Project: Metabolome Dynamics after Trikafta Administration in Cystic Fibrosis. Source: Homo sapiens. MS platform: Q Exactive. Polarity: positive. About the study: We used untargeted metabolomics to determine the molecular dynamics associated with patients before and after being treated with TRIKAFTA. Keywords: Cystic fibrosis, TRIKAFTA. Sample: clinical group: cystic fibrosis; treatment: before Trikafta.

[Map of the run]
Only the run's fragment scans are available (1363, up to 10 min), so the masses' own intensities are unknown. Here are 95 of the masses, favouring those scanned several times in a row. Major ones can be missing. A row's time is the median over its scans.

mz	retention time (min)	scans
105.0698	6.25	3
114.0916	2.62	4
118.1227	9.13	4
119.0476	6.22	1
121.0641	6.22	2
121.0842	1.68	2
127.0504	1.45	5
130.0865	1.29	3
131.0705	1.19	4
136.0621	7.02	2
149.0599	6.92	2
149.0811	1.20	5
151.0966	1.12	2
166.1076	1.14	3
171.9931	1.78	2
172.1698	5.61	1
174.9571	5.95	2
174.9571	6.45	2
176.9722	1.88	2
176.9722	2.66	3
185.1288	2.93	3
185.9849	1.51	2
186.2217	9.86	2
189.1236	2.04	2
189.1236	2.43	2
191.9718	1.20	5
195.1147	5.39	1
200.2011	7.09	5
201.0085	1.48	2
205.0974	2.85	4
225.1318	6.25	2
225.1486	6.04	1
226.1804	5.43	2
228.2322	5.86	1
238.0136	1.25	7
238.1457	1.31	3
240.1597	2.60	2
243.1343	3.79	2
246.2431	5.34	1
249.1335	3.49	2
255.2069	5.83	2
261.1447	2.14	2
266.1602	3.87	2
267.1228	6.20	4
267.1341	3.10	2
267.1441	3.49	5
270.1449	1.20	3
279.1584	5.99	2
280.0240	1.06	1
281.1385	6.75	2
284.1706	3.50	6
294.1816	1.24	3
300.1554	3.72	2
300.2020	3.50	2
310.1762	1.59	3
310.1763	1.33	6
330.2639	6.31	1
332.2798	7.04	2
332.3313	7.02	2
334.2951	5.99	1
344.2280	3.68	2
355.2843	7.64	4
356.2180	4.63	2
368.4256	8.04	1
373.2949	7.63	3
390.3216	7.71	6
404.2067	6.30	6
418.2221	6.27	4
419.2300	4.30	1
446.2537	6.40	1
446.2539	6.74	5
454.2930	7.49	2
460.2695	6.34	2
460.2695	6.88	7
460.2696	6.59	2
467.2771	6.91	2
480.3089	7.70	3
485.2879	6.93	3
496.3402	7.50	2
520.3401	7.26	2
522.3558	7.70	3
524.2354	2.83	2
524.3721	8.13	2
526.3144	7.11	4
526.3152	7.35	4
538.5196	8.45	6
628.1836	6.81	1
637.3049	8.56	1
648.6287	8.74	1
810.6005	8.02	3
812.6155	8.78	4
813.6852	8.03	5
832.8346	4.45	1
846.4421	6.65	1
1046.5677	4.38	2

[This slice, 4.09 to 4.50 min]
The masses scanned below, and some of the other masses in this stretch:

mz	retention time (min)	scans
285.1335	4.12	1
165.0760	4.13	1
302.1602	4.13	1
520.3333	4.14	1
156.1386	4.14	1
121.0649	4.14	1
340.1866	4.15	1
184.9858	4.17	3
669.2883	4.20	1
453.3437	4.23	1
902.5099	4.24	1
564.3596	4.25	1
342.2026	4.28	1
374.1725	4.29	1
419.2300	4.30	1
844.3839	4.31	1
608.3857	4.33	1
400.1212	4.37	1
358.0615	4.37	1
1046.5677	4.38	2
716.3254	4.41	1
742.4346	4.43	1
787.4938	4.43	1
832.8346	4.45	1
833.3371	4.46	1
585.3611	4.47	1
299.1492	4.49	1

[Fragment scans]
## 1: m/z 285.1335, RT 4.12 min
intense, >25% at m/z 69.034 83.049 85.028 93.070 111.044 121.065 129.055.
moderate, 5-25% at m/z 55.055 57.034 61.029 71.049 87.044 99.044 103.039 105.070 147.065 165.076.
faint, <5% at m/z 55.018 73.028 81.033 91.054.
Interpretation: Likely formula C14H20O6 ([M+H]+, ion C14H21O6+).
Structure candidates for C14H20O6 [M+H]+, most likely first:
Cc1ccc(C2OCC(O)C(C(O)C(O)CO)O2)cc1, p=0.11
Cc1ccc(C2OC(CO)C(O)C(C(O)CO)O2)cc1, p=0.09
OCC(O)C1OCc2ccccc2COC1C(O)CO, p=0.06
none of these, p=0.74
Annotated peaks:
165.076 = C6H13O5+ loss of C8H8O
147.065 = C6H11O4+ loss of C8H10O2
129.055 = C6H9O3+ loss of C8H12O3
121.065 = C8H9O+ loss of C6H12O5
111.044 = C6H7O2+ loss of C8H14O4
105.070 = C8H9+ loss of C6H12O6
103.039 = C4H7O3+ loss of C10H14O3
99.044 = C5H7O2+ loss of C9H14O4
93.070 = C7H9+ loss of C7H12O6
91.054 = C7H7+ loss of C7H14O6
87.044 = C4H7O2+ loss of C10H14O4
85.028 = C4H5O2+
83.049 = C5H7O+
81.033 = C5H5O+
73.028 = C3H5O2+
71.049 = C4H7O+
69.034 = C4H5O+
61.029 = C2H5O2+
57.034 = C3H5O+
55.055 = C4H7+
55.018 = C3H3O+

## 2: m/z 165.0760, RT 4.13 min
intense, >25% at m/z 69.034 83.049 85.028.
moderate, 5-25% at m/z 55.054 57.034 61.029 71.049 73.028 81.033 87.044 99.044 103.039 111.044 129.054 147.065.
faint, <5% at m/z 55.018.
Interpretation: The ion is C6H13O5+. Likely class: Organooxygen compounds.
Annotated peaks:
147.065 = C6H11O4+ loss of H2O
129.054 = C6H9O3+ loss of 2 H2O
111.044 = C6H7O2+ loss of 3 H2O
103.039 = C4H7O3+ loss of C2H6O2
99.044 = C5H7O2+
87.044 = C4H7O2+ loss of C2H6O3
85.028 = C4H5O2+
83.049 = C5H7O+
81.033 = C5H5O+
73.028 = C3H5O2+ loss of C3H8O3
71.049 = C4H7O+ loss of C2H6O4
69.034 = C4H5O+
61.029 = C2H5O2+ loss of C4H8O3
57.034 = C3H5O+ loss of C3H8O4
55.054 = C4H7+ loss of C2H6O5
55.018 = C3H3O+

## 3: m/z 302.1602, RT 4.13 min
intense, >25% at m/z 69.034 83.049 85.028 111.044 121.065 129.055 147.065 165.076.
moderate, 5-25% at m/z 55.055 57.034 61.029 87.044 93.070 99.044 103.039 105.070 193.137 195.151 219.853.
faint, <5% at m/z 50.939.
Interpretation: Elutes with scan 1, and together they fit one molecule, C14H20O6, as [M+H]+ there and [M+NH4]+ here. That would make the ion C14H24NO6+.
Structure candidates for C14H20O6 [M+NH4]+, most likely first:
Cc1ccc(C2OC(CO)C(O)C(C(O)CO)O2)cc1, p=0.17
Cc1ccc(C2OCC(O)C(C(O)C(O)CO)O2)cc1, p=0.12
none of these, p=0.71
Annotated peaks:
165.076 = C6H13O5+ loss of C8H11NO
147.065 = C6H11O4+ loss of C8H13NO2
129.055 = C6H9O3+ loss of C8H15NO3
121.065 = C8H9O+ loss of C6H15NO5
111.044 = C6H7O2+ loss of C8H17NO4
105.070 = C8H9+ loss of C6H15NO6
103.039 = C4H7O3+ loss of C10H17NO3
99.044 = C5H7O2+
93.070 = C7H9+
87.044 = C4H7O2+
85.028 = C4H5O2+
83.049 = C5H7O+
69.034 = C4H5O+
61.029 = C2H5O2+
57.034 = C3H5O+
55.055 = C4H7+

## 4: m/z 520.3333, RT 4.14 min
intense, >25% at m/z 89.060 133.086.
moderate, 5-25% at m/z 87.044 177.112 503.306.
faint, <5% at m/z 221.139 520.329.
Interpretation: C22H46O12, seen as [M+NH4]+. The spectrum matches undecaethylene glycol, OCCOCCOCCOCCOCCOCCOCCOCCOCCOCCOCCO (MSI level 2). Class: Organic oxygen compounds > Organooxygen compounds.
Annotated peaks:
520.329 = C22H50NO12+ (precursor)
503.306 = C22H47O12+ loss of NH3
221.139 = C10H21O5+
177.112 = C8H17O4+
133.086 = C6H13O3+
89.060 = C4H9O2+
87.044 = C4H7O2+

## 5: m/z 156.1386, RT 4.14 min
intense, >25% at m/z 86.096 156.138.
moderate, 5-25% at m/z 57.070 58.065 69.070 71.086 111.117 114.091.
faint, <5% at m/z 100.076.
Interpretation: Likely the lipid FA 9:1 amide (C9H17NO, [M+H]+).
Annotated peaks:
156.138 = C9H18NO+ (precursor)
114.091 = C6H12NO+ loss of C3H6
111.117 = C8H15+ loss of CH3NO
100.076 = C5H10NO+ loss of C4H8
86.096 = C5H12N+ loss of C4H6O
71.086 = C5H11+ loss of C4H7NO
69.070 = C5H9+ loss of C4H9NO
58.065 = C3H8N+ loss of C6H10O
57.070 = C4H9+ loss of C5H9NO

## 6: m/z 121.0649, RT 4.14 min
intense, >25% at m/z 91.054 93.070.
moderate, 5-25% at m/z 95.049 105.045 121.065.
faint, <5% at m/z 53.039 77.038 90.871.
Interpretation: The ion is C8H9O+. Likely class: Benzene and substituted derivatives.
Annotated peaks:
121.065 = C8H9O+ (precursor)
95.049 = C6H7O+ loss of C2H2
93.070 = C7H9+ loss of CO
91.054 = C7H7+ loss of CH2O

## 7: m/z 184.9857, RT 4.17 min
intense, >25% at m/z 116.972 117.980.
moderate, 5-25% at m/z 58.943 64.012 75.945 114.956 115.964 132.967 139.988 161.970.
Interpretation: Reads as inorganic or metal-containing ion.

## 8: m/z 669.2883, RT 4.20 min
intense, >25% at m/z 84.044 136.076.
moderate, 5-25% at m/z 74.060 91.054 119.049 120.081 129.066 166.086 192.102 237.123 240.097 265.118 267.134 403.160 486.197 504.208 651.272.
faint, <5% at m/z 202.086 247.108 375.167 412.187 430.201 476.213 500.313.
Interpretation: Likely formula C32H40N6O10 ([M+H]+, ion C32H41N6O10+). Likely class: Polypeptides.
Structure candidates for C32H40N6O10 [M+H]+, most likely first:
CC(O)C(NC(=O)C(Cc1ccc(O)cc1)NC(=O)C(CCC(N)=O)NC(=O)C1CCC(=O)N1)C(=O)NC(Cc1ccccc1)C(=O)O (in silico), p=0.17
NC(=O)CCC(NC(=O)C1CCC(=O)N1)C(=O)NC(Cc1ccc(O)cc1)C(=O)NC(CCO)C(=O)NC(Cc1ccccc1)C(=O)O (in silico), p=0.03
none of these, p=0.80
Annotated peaks:
504.208 = C23H30N5O8+ loss of C9H11NO2
486.197 = C23H28N5O7+ loss of C9H13NO3
412.187 = C22H26N3O5+
267.134 = C13H19N2O4+
265.118 = C13H17N2O4+
237.123 = C12H17N2O3+
192.102 = C11H14NO2+
166.086 = C9H12NO2+
136.076 = C8H10NO+
129.066 = C5H9N2O2+
120.081 = C8H10N+
119.049 = C8H7O+
91.054 = C7H7+
84.044 = C4H6NO+
74.060 = C3H8NO+

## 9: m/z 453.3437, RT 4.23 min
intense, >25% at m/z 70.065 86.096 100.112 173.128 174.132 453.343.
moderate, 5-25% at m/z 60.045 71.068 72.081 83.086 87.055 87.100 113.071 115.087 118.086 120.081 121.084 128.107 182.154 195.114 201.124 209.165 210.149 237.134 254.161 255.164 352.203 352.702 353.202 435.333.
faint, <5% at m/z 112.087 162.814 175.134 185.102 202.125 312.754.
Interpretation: Tentatively O=C1CCCCC(=O)NCCCCCCNC(=O)CCCCC(=O)NCCCCCCN1 (C24H44N4O4, [M+H]+). Likely class: Lactams. A better scan would help confirm this.
Structure candidates for C24H44N4O4 [M+H]+, most likely first:
O=C1CCCCC(=O)NCCCCCCNC(=O)CCCCC(=O)NCCCCCCN1, p=0.56
O=C1CCCCCNC(=O)CCCCCNC(=O)CCCCCNC(=O)CCCCCN1, p=0.03
none of these, p=0.41
Annotated peaks:
453.343 = C24H45N4O4+ (precursor)
435.333 = C24H43N4O3+ loss of H2O
237.134 = C11H17N4O2+
210.149 = C12H20NO2+
209.165 = C12H21N2O+
201.124 = C9H17N2O3+
195.114 = C10H15N2O2+
185.102 = C7H13N4O2+
182.154 = C11H20NO+
173.128 = C8H17N2O2+
128.107 = C7H14NO+
120.081 = C8H10N+
118.086 = C5H12NO2+
115.087 = C5H11N2O+
113.071 = C5H9N2O+
112.087 = C5H10N3+
100.112 = C6H14N+
87.055 = C3H7N2O+
86.096 = C5H12N+
83.086 = C6H11+
72.081 = C4H10N+
70.065 = C4H8N+
60.045 = C2H6NO+

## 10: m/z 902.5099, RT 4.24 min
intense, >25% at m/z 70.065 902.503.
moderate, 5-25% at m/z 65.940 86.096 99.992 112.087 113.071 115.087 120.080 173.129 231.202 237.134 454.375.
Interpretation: Small ions: 173.129 C8H17N2O2+, 120.080 C8H10N+, 115.087 C5H11N2O+, 113.071 C5H9N2O+, 112.087 C5H10N3+, 86.096 C5H12N+, 70.065 C4H8N+.

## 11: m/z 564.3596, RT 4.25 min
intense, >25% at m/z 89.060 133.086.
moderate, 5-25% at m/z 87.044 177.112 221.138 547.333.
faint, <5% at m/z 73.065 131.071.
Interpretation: Level 2: dodecaethylene glycol | C24H50O13 | [M+NH4]+ | OCCOCCOCCOCCOCCOCCOCCOCCOCCOCCOCCOCCO. Compound class: Organic oxygen compounds / Organooxygen compounds.
Annotated peaks:
547.333 = C24H51O13+ loss of NH3
221.138 = C10H21O5+
177.112 = C8H17O4+
133.086 = C6H13O3+
131.071 = C6H11O3+
89.060 = C4H9O2+
87.044 = C4H7O2+
73.065 = C4H9O+

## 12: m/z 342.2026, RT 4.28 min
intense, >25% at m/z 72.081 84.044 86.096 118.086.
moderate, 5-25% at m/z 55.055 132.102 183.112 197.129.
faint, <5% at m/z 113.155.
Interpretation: The ion is C16H28N3O5+.
Structure candidates, most likely first:
Glu-Ile-Val, CCC(C)C(NC(=O)C(N)CCC(=O)O)C(=O)NC(C(=O)O)C(C)C as [M+H-H2O]+, p=0.11
CCC(C)C(NC(=O)C1CCC(=O)N1)C(=O)NC(C(=O)O)C(C)C as [M+H]+ (in silico), p=0.09
none of these, p=0.80
Annotated peaks:
197.129 = C10H17N2O2+ loss of C6H11NO3
183.112 = C9H15N2O2+ loss of C7H13NO3
132.102 = C6H14NO2+
118.086 = C5H12NO2+
86.096 = C5H12N+
84.044 = C4H6NO+
72.081 = C4H10N+
55.055 = C4H7+

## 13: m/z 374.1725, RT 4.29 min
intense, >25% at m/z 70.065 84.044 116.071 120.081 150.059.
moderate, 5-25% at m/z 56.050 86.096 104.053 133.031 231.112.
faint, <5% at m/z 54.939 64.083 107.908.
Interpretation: Ion formula probably C19H24N3O5+. A better scan would help confirm this.
Structure candidates, most likely first:
O=C1CCC(C(=O)NC(Cc2ccccc2)C(=O)N2CCCC2C(=O)O)N1 as [M+H]+, p=0.48
Glu-Phe-Pro, NC(CCC(=O)O)C(=O)NC(Cc1ccccc1)C(=O)N1CCCC1C(=O)O as [M+H-H2O]+, p=0.06
none of these, p=0.46
Annotated peaks:
231.112 = C13H15N2O2+ loss of C6H9NO3
120.081 = C8H10N+
116.071 = C5H10NO2+
86.096 = C5H12N+
84.044 = C4H6NO+
70.065 = C4H8N+
56.050 = C3H6N+

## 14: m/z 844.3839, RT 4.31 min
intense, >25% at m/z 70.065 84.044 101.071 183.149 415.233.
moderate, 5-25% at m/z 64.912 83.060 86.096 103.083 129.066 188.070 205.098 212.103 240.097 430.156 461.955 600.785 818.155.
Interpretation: Small ions: 129.066 C5H9N2O2+, 101.071 C4H9N2O+, 86.096 C5H12N+, 84.044 C4H6NO+, 83.060 C4H7N2+, 70.065 C4H8N+.

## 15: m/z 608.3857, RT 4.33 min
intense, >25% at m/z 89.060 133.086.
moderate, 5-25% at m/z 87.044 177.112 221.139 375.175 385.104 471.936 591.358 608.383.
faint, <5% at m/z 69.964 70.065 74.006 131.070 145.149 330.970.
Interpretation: Tentative: HO-PEG13-OH (C26H54O14, [M+NH4]+), OCCOCCOCCOCCOCCOCCOCCOCCOCCOCCOCCOCCOCCO, or a close isomer.
Annotated peaks:
608.383 = C26H58NO14+ (precursor)
221.139 = C10H21O5+
177.112 = C8H17O4+
133.086 = C6H13O3+
89.060 = C4H9O2+
87.044 = C4H7O2+

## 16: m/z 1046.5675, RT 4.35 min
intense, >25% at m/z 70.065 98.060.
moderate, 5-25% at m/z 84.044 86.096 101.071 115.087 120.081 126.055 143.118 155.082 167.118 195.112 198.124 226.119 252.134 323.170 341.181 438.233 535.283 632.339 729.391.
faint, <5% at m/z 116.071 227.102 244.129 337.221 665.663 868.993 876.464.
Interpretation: Small ions: 167.118 C9H15N2O+, 155.082 C7H11N2O2+, 143.118 C7H15N2O+, 126.055 C6H8NO2+, 120.081 C8H10N+, 115.087 C5H11N2O+, 101.071 C4H9N2O+, 98.060 C5H8NO+, 86.096 C5H12N+, 84.044 C4H6NO+, 70.065 C4H8N+.

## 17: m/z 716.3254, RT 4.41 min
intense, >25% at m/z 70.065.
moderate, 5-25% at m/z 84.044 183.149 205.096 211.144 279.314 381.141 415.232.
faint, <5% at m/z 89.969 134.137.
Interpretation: Small ions: 84.044 C4H6NO+, 70.065 C4H8N+.

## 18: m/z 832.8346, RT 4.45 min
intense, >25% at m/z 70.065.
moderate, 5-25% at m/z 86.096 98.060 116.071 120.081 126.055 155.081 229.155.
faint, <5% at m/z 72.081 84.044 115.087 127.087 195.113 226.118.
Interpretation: Small ions: 155.081 C7H11N2O2+, 126.055 C6H8NO2+, 120.081 C8H10N+, 116.071 C5H10NO2+, 98.060 C5H8NO+, 86.096 C5H12N+, 70.065 C4H8N+.

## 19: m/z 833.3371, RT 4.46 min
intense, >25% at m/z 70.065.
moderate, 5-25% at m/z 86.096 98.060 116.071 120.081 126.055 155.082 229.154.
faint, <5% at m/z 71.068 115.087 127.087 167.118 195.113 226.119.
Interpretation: Small ions: 155.082 C7H11N2O2+, 126.055 C6H8NO2+, 120.081 C8H10N+, 116.071 C5H10NO2+, 98.060 C5H8NO+, 86.096 C5H12N+, 70.065 C4H8N+.

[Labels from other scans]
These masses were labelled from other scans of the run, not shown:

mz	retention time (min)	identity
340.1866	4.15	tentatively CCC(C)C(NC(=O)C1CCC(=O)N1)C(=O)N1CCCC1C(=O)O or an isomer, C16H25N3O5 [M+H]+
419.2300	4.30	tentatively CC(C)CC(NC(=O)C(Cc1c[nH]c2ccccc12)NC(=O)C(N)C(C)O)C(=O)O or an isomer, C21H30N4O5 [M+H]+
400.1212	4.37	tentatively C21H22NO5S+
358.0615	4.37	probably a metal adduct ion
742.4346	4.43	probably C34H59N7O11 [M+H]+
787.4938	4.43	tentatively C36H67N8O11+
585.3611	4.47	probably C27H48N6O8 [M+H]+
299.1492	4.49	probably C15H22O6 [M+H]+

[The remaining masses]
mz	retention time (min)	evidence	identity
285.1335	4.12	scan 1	probably C14H20O6 [M+H]+
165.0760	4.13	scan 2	C6H13O5+
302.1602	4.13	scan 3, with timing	probably [M+NH4]+ of the molecule that gives 285.1335 (C14H20O6)
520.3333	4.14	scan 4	putatively undecaethylene glycol, C22H46O12 [M+NH4]+, usually a lab contaminant
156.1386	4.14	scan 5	likely FA 9:1 amide, C9H17NO [M+H]+
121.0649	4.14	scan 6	C8H9O+
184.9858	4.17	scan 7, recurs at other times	probably an inorganic or metal-containing ion (perhaps background, or a peak's tail)
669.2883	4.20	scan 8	probably C32H40N6O10 [M+H]+
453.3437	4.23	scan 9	tentatively O=C1CCCCC(=O)NCCCCCCNC(=O)CCCCC(=O)NCCCCCCN1, C24H44N4O4 [M+H]+, usually a lab contaminant
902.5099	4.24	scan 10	no label
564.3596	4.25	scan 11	putatively dodecaethylene glycol, C24H50O13 [M+NH4]+, usually a lab contaminant
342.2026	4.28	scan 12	C16H28N3O5+
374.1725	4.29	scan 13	tentatively C19H24N3O5+
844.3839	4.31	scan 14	no label
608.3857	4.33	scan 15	tentatively HO-PEG13-OH or an isomer, C26H54O14 [M+NH4]+, usually a lab contaminant
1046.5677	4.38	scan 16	no label
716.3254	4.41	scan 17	no label
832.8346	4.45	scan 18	no label
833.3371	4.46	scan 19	no label

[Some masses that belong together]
- At 4.12 min, 2 masses probably come from one molecule, C14H20O6: 285.1335 [M+H]+ and 302.1602 [M+NH4]+.